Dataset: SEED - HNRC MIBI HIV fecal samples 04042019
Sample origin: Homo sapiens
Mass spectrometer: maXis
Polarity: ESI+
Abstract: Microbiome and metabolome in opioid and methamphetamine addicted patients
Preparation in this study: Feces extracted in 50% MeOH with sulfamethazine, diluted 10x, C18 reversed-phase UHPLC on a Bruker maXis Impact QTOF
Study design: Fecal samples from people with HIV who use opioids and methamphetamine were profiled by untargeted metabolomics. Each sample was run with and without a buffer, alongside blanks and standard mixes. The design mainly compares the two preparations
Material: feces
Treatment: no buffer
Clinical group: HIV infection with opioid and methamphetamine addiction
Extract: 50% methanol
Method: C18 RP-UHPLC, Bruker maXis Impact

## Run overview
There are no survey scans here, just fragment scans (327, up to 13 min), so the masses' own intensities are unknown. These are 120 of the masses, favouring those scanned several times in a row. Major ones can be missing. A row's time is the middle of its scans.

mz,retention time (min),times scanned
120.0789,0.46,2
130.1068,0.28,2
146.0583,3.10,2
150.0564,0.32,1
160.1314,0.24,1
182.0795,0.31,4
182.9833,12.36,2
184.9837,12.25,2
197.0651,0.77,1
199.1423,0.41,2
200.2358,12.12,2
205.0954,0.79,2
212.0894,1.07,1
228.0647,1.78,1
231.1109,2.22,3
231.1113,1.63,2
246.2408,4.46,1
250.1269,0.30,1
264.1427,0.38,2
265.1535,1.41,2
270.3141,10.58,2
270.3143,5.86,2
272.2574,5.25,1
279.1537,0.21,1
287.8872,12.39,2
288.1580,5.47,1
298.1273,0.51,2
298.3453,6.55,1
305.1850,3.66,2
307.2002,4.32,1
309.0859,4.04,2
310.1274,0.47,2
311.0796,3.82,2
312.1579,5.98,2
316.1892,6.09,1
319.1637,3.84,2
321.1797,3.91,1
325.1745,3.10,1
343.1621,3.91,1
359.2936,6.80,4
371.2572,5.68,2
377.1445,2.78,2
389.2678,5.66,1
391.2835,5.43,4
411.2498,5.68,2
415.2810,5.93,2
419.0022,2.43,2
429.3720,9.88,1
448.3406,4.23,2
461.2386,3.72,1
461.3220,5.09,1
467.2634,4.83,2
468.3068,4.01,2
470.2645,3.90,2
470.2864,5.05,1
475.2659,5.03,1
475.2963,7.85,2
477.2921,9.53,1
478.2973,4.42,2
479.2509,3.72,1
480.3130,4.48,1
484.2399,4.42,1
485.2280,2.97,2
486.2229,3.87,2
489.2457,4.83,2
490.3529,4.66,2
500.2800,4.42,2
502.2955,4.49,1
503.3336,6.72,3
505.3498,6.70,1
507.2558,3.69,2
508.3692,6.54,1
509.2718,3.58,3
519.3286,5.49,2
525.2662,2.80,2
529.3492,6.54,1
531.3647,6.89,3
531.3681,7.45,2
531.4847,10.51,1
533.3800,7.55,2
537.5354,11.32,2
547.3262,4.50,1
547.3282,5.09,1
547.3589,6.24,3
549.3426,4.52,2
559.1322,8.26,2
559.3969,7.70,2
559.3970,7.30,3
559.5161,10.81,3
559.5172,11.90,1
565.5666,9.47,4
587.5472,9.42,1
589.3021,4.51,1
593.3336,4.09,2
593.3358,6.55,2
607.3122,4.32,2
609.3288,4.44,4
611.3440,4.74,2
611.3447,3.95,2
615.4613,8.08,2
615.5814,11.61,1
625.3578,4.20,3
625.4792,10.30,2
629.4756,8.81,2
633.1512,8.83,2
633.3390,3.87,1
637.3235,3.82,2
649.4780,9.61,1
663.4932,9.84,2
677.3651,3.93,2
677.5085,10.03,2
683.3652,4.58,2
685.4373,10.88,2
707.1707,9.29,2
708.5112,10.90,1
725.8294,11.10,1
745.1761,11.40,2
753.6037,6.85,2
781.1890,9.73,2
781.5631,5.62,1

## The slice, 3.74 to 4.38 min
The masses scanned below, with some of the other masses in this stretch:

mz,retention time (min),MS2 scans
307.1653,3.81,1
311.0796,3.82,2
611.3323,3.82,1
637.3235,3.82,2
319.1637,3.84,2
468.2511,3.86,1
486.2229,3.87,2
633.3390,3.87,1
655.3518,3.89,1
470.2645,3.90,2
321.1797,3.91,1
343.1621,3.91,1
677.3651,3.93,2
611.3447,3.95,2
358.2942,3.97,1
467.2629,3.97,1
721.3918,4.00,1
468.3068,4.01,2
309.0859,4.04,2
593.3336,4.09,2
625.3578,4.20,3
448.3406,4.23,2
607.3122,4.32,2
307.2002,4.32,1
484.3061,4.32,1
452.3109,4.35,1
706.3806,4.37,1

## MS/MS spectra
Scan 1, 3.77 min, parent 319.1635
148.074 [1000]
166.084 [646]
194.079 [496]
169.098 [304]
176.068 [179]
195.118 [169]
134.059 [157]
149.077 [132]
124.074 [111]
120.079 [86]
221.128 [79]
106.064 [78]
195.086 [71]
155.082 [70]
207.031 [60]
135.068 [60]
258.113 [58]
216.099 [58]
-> Likely formula C17H22N2O4 ([M+H]+, ion C17H23N2O4+). Confidence 0.85.
Peak assignments: 106.064 C7H8N+; 120.079 C8H10N+; 124.074 C7H10NO+; 134.059 C8H8NO+; 148.074 C9H10NO+; 155.082 C7H11N2O2+; 166.084 C9H12NO2+; 169.098 C13H13+; 176.068 C10H10NO2+; 194.079 C10H12NO3+; 216.099 C13H14NO2+; 221.128 C12H17N2O2+

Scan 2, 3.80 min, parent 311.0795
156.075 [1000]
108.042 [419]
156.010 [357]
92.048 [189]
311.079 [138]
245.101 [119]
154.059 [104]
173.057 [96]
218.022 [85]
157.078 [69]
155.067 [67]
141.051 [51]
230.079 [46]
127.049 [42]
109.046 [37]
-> [M+H]+ of C12H14N4O4S, probably Sulfadimethoxine, COc1cc(NS(=O)(=O)c2ccc(N)cc2)nc(OC)n1. Confidence 0.79. Likely class: Benzene and substituted derivatives.
Ranked candidates for C12H14N4O4S [M+H]+: Sulfadimethoxine, COc1cc(NS(=O)(=O)c2ccc(N)cc2)nc(OC)n1 0.79; sulphamoprine, COc1cc(OC)nc(NS(=O)(=O)c2ccc(N)cc2)n1 0.09; Sulfadoxine, COc1ncnc(NS(=O)(=O)c2ccc(N)cc2)c1OC 0.05; none of these 0.07
Peak assignments: 92.048 C6H6N+ (piece *c1ccc(N)cc1); 108.042 C6H6NO+; 127.049 C5H7N2O2+; 154.059 C6H8N3O2+ (piece *Nc1cc(OC)nc(OC)n1); 156.010 C6H6NO2S+ (piece *S(=O)(=O)c1ccc(N)cc1); 156.075 C6H10N3O2+ (piece *Nc1cc(OC)nc(OC)n1); 218.022 C6H8N3O4S+ (piece *S(=O)(=O)Nc1cc(OC)nc(OC)n1); 245.101 C12H13N4O2+; 311.079 C12H15N4O4S+ precursor

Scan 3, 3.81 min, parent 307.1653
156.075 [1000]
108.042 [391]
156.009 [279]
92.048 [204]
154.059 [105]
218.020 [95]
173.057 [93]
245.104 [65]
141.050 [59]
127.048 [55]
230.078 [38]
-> Composition C16H23N2O4+; not identified further. A better scan would help confirm this. Some main peaks are unassigned, so the spectrum may be mixed.

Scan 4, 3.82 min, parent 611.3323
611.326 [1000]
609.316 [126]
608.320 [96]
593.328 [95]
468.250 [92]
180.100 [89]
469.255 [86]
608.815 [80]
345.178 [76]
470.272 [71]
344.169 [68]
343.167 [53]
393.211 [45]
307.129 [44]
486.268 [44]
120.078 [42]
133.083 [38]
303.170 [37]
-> Likely formula C33H44N4O7 ([M+H]+, ion C33H45N4O7+). Confidence 0.85. Likely class: Tetrapyrroles and derivatives. What was isolated is the M+2 isotope of that ion.

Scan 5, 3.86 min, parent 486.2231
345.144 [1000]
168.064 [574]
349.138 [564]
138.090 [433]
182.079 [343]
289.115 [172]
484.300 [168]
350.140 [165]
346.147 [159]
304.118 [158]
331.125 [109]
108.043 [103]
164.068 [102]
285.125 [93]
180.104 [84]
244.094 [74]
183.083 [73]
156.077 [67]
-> Ranked ion formulas (unconfirmed): C23H37NO8P+ 0.11. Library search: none.

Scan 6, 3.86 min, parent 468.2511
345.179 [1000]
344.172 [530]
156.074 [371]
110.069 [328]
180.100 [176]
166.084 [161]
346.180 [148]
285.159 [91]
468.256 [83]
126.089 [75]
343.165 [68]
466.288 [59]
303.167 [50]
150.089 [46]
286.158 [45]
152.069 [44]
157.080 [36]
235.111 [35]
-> Tentative composition C26H34N3O5+. Confidence 0.78.
Peak assignments: 110.069 C5H8N3+; 126.089 C7H12NO+; 150.089 C9H12NO+; 152.069 C8H10NO2+; 156.074 C6H10N3O2+; 166.084 C9H12NO2+; 180.100 C10H14NO2+; 286.158 C21H20N+; 303.167 C17H23N2O3+

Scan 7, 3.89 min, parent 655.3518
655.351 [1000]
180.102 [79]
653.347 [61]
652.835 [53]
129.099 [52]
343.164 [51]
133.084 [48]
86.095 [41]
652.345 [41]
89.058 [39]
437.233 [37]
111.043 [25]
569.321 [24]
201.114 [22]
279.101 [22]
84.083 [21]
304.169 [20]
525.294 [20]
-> Small ions: 89.058 C4H9O2+, 86.095 C5H12N+. Often a marker: 89.058 (polyethylene glycol unit), 86.095 (leucine or isoleucine immonium); isomers are possible. Formula: undetermined. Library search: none.

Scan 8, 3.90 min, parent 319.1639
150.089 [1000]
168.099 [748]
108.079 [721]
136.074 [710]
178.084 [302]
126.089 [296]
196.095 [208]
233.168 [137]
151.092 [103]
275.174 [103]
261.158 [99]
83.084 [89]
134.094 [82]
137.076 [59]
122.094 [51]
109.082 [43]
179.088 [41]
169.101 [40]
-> Tentative composition C17H23N2O4+. Confidence 0.72.
Peak assignments: 83.084 C6H11+; 108.079 C7H10N+; 122.094 C8H12N+; 126.089 C7H12NO+; 134.094 C9H12N+; 136.074 C8H10NO+; 150.089 C9H12NO+; 168.099 C9H14NO2+; 178.084 C10H12NO2+; 196.095 C10H14NO3+; 261.158 C15H21N2O2+; 275.174 C16H23N2O2+

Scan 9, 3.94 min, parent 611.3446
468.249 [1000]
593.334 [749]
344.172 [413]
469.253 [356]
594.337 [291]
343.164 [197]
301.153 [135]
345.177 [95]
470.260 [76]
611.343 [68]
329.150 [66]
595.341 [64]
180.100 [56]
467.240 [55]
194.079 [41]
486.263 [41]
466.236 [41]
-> Tentative composition C33H47N4O7+. This ion alone may not settle the call. Confidence 0.52.
Peak assignments: 180.100 C10H14NO2+; 194.079 C10H12NO3+; 344.172 C22H22N3O+; 466.236 C31H32NO3+; 467.240 C28H35O6+; 486.263 C31H36NO4+; 593.334 C33H45N4O6+; 611.343 C33H47N4O7+ precursor

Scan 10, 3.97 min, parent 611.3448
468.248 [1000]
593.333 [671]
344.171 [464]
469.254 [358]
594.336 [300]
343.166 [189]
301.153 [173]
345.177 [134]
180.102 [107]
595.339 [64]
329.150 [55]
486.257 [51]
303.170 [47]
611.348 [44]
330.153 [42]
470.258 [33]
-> Likely formula C33H46N4O7 ([M+H]+, ion C33H47N4O7+). Confidence 0.90. Likely class: Tetrapyrroles and derivatives. A better scan would help confirm this.
Peak assignments: 180.102 C10H14NO2+; 330.153 C15H24NO7+; 593.333 C33H45N4O6+

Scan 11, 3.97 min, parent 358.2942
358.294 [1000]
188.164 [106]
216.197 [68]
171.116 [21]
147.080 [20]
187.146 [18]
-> Tentative composition C20H40NO4+. A better scan would help confirm this. Confidence 0.70.
Peak assignments: 147.080 C10H11O+; 171.116 C13H15+; 187.146 C14H19+; 188.164 C10H22NO2+; 358.294 C20H40NO4+ precursor

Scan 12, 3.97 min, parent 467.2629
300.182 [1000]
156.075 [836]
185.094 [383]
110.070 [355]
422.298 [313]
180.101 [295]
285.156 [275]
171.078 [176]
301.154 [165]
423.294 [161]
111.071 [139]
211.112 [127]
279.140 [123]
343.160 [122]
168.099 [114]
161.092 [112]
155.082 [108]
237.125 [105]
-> Ranked ion formulas (unconfirmed): C26H35N4O4+ 0.10. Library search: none.

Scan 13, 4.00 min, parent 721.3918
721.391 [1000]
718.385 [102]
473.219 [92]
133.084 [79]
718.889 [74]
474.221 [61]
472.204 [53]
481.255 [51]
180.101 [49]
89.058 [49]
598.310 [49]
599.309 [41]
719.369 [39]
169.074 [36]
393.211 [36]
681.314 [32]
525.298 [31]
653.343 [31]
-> Tentative composition C43H53N4O6+. A better scan would help confirm this. Confidence 0.72.
Peak assignments: 169.074 C11H9N2+; 180.101 C10H14NO2+; 472.204 C29H30NO5+; 474.221 C29H32NO5+; 598.310 C37H44NO6+; 653.343 C42H45N4O3+; 721.391 C43H53N4O6+ precursor

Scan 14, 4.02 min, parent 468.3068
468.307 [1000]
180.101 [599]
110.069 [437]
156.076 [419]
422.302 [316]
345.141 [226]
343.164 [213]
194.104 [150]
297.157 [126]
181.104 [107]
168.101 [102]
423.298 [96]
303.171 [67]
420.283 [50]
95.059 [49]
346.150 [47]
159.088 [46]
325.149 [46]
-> Tentative composition C24H42N3O6+. A better scan would help confirm this. Confidence 0.78.
Peak assignments: 95.059 C5H7N2+; 110.069 C5H8N3+; 156.076 C6H10N3O2+; 168.101 C9H14NO2+; 180.101 C10H14NO2+; 420.283 C23H38N3O4+; 422.302 C23H40N3O4+; 468.307 C24H42N3O6+ precursor

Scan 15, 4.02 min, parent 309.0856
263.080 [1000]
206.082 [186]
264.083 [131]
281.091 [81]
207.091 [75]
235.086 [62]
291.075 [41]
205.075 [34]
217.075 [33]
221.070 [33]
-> [M+H]+ of C17H12N2O4, probably Flazin, O=C(O)c1cc2c([nH]c3ccccc32)c(-c2ccc(CO)o2)n1. Confidence 0.81. Likely class: Harmala alkaloids.
Ranked candidates for C17H12N2O4 [M+H]+: Flazin, O=C(O)c1cc2c([nH]c3ccccc32)c(-c2ccc(CO)o2)n1 0.81; none of these 0.19
Peak assignments: 207.091 C14H11N2+; 235.086 C15H11N2O+; 263.080 C16H11N2O2+; 281.091 C16H13N2O3+; 291.075 C17H11N2O3+

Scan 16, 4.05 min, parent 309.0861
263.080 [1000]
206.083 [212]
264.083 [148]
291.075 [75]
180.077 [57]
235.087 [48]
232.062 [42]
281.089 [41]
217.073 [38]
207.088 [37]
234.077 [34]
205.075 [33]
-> [M+H]+ of C17H12N2O4, probably Flazin, O=C(O)c1cc2c([nH]c3ccccc32)c(-c2ccc(CO)o2)n1. Confidence 0.81. Likely class: Harmala alkaloids.
Ranked candidates for C17H12N2O4 [M+H]+: Flazin, O=C(O)c1cc2c([nH]c3ccccc32)c(-c2ccc(CO)o2)n1 0.81; none of these 0.19
Peak assignments: 263.080 C16H11N2O2+; 281.089 C16H13N2O3+; 291.075 C17H11N2O3+

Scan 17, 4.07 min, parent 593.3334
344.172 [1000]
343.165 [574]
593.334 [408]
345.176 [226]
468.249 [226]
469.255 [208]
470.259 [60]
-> Likely formula C33H44N4O6 ([M+H]+, ion C33H45N4O6+). Confidence 0.88. Likely class: Tetrapyrroles and derivatives.
Ranked candidates for C33H44N4O6 [M+H]+: CCC1=C(C)C(=O)NC1CC1=NC(=Cc2[nH]c(CC3NC(=O)C(CC)C3C)c(C)c2CCC(=O)O)C(CCC(=O)O)=C1C (in silico) 0.12; CCC=C(C)C(Cc1[nH]c(C=C2N=C(CC3NC(=O)C(C)=C3CC)C(C)=C2CCC(=O)O)c(CCC(=O)O)c1C)NC=O 0.04; none of these 0.84
Peak assignments: 344.172 C22H22N3O+; 469.255 C28H37O6+; 593.334 C33H45N4O6+ precursor

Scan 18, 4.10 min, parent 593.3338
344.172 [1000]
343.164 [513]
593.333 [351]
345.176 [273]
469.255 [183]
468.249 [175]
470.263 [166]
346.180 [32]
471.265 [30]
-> Likely formula C33H44N4O6 ([M+H]+, ion C33H45N4O6+). Confidence 0.82. Likely class: Tetrapyrroles and derivatives. A better scan would help confirm this.
Ranked candidates for C33H44N4O6 [M+H]+: CCC1=C(C)C(=O)NC1CC1=NC(=Cc2[nH]c(CC3NC(=O)C(CC)C3C)c(C)c2CCC(=O)O)C(CCC(=O)O)=C1C (in silico) 0.10; CCC=C(C)C(Cc1[nH]c(C=C2N=C(CC3NC(=O)C(C)=C3CC)C(C)=C2CCC(=O)O)c(CCC(=O)O)c1C)NC=O 0.03; none of these 0.87
Peak assignments: 344.172 C22H22N3O+; 469.255 C28H37O6+; 593.333 C33H45N4O6+ precursor

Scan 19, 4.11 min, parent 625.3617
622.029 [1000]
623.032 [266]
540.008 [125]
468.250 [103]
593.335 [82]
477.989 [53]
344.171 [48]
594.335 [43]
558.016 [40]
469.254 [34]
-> Composition C34H49N4O7+; not identified further. A better scan would help confirm this. Some main peaks are unassigned, so the spectrum may be mixed.

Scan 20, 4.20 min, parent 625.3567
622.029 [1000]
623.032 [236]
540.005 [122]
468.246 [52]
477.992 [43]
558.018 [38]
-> Composition C34H49N4O7+; not identified further. A better scan would help confirm this. Some main peaks are unassigned, so the spectrum may be mixed.

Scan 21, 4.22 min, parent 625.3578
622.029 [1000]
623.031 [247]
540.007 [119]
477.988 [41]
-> Composition C34H49N4O7+; not identified further. A better scan would help confirm this. Some main peaks are unassigned, so the spectrum may be mixed.

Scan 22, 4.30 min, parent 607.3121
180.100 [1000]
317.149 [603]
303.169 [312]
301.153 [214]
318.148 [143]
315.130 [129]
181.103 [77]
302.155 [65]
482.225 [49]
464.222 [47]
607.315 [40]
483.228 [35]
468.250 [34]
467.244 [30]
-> Likely formula C33H42N4O7 ([M+H]+, ion C33H43N4O7+). Confidence 0.84. Likely class: Tetrapyrroles and derivatives.
Peak assignments: 180.100 C10H14NO2+

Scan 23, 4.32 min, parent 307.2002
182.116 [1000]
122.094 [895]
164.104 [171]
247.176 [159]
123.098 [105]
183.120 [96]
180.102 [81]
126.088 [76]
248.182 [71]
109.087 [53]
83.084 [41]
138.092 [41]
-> Tentative composition C17H27N2O3+. Confidence 0.51.
Peak assignments: 83.084 C6H11+; 122.094 C8H12N+; 126.088 C7H12NO+; 138.092 C8H12NO+; 164.104 C10H14NO+; 180.102 C10H14NO2+; 182.116 C10H16NO2+; 247.176 C15H23N2O+

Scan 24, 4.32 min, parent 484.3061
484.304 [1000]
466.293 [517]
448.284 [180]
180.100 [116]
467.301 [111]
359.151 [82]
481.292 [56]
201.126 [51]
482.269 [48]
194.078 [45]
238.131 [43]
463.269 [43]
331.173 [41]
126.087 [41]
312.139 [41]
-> Likely formula C29H41NO5 ([M+H]+, ion C29H42NO5+). Confidence 0.86.
Ranked candidates for C29H41NO5 [M+H]+: CC1CC(=O)C2CC(=O)C3C(C)(CC45OC(=O)CC3(C)C4(C)CCC34CC(C)CC(CN35)O4)C2C1 (in silico) 0.13; C=C1CC2C(CC(=O)C3C2(C)CC24OC(=O)CC3(C)C2(C)CCC23CC(C)CC(CN24)O3)CC1O 0.06; none of these 0.81
Peak assignments: 180.100 C10H14NO2+; 194.078 C10H12NO3+; 201.126 C14H17O+; 448.284 C29H38NO3+; 466.293 C29H40NO4+; 484.304 C29H42NO5+ precursor

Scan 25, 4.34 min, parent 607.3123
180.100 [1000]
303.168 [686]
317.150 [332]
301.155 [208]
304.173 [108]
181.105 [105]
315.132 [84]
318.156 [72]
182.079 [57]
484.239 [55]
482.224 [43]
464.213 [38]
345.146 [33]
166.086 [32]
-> Likely formula C33H42N4O7 ([M+H]+, ion C33H43N4O7+). Confidence 0.87. Likely class: Tetrapyrroles and derivatives.
Peak assignments: 180.100 C10H14NO2+; 182.079 C9H12NO3+; 318.156 C20H20N3O+

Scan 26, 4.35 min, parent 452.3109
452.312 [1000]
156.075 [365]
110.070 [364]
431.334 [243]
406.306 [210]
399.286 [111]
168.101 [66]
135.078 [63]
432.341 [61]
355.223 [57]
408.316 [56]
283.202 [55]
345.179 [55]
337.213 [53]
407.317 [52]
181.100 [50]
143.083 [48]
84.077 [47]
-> Tentative composition C24H42N3O5+. Confidence 0.52.
Peak assignments: 110.070 C5H8N3+; 135.078 C9H11O+; 143.083 C11H11+; 156.075 C6H10N3O2+; 168.101 C9H14NO2+; 181.100 C14H13+; 283.202 C15H27N2O3+; 337.213 C23H29O2+; 406.306 C23H40N3O3+; 408.316 C23H42N3O3+; 452.312 C24H42N3O5+ precursor

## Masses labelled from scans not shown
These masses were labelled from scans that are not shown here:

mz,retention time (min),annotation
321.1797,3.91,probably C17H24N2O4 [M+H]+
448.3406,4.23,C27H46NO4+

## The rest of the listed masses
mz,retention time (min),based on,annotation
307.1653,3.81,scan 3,probably C16H23N2O4+ (the spectrum may be mixed)
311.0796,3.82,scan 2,"likely Sulfadimethoxine, C12H14N4O4S [M+H]+, often an added standard"
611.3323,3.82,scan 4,perhaps an isotope peak of C33H45N4O7+
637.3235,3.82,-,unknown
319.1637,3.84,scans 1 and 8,probably C17H22N2O4 [M+H]+
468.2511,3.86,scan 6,tentatively C26H34N3O5+
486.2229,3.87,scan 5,unknown
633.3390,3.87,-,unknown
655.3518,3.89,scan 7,unknown
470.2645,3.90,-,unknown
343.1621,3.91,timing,probably [M+Na]+ of the molecule that gives 321.1797 (C17H24N2O4)
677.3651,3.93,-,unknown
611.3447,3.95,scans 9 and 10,probably C33H46N4O7 [M+H]+
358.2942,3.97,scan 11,tentatively C20H40NO4+
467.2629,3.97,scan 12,unknown
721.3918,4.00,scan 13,tentatively C43H53N4O6+
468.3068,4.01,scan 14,tentatively C24H42N3O6+
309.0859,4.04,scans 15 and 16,"likely Flazin, C17H12N2O4 [M+H]+"
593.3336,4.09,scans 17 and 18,probably C33H44N4O6 [M+H]+
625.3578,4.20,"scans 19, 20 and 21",probably C34H49N4O7+ (the spectrum may be mixed)
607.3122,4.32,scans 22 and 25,probably C33H42N4O7 [M+H]+
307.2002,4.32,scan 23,tentatively C17H27N2O3+
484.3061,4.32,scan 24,probably C29H41NO5 [M+H]+
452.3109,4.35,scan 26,tentatively C24H42N3O5+
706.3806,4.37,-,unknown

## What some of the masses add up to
- At 3.91 min, 2 masses probably come from one molecule, C17H24N2O4: 321.1797 [M+H]+ and 343.1621 [M+Na]+.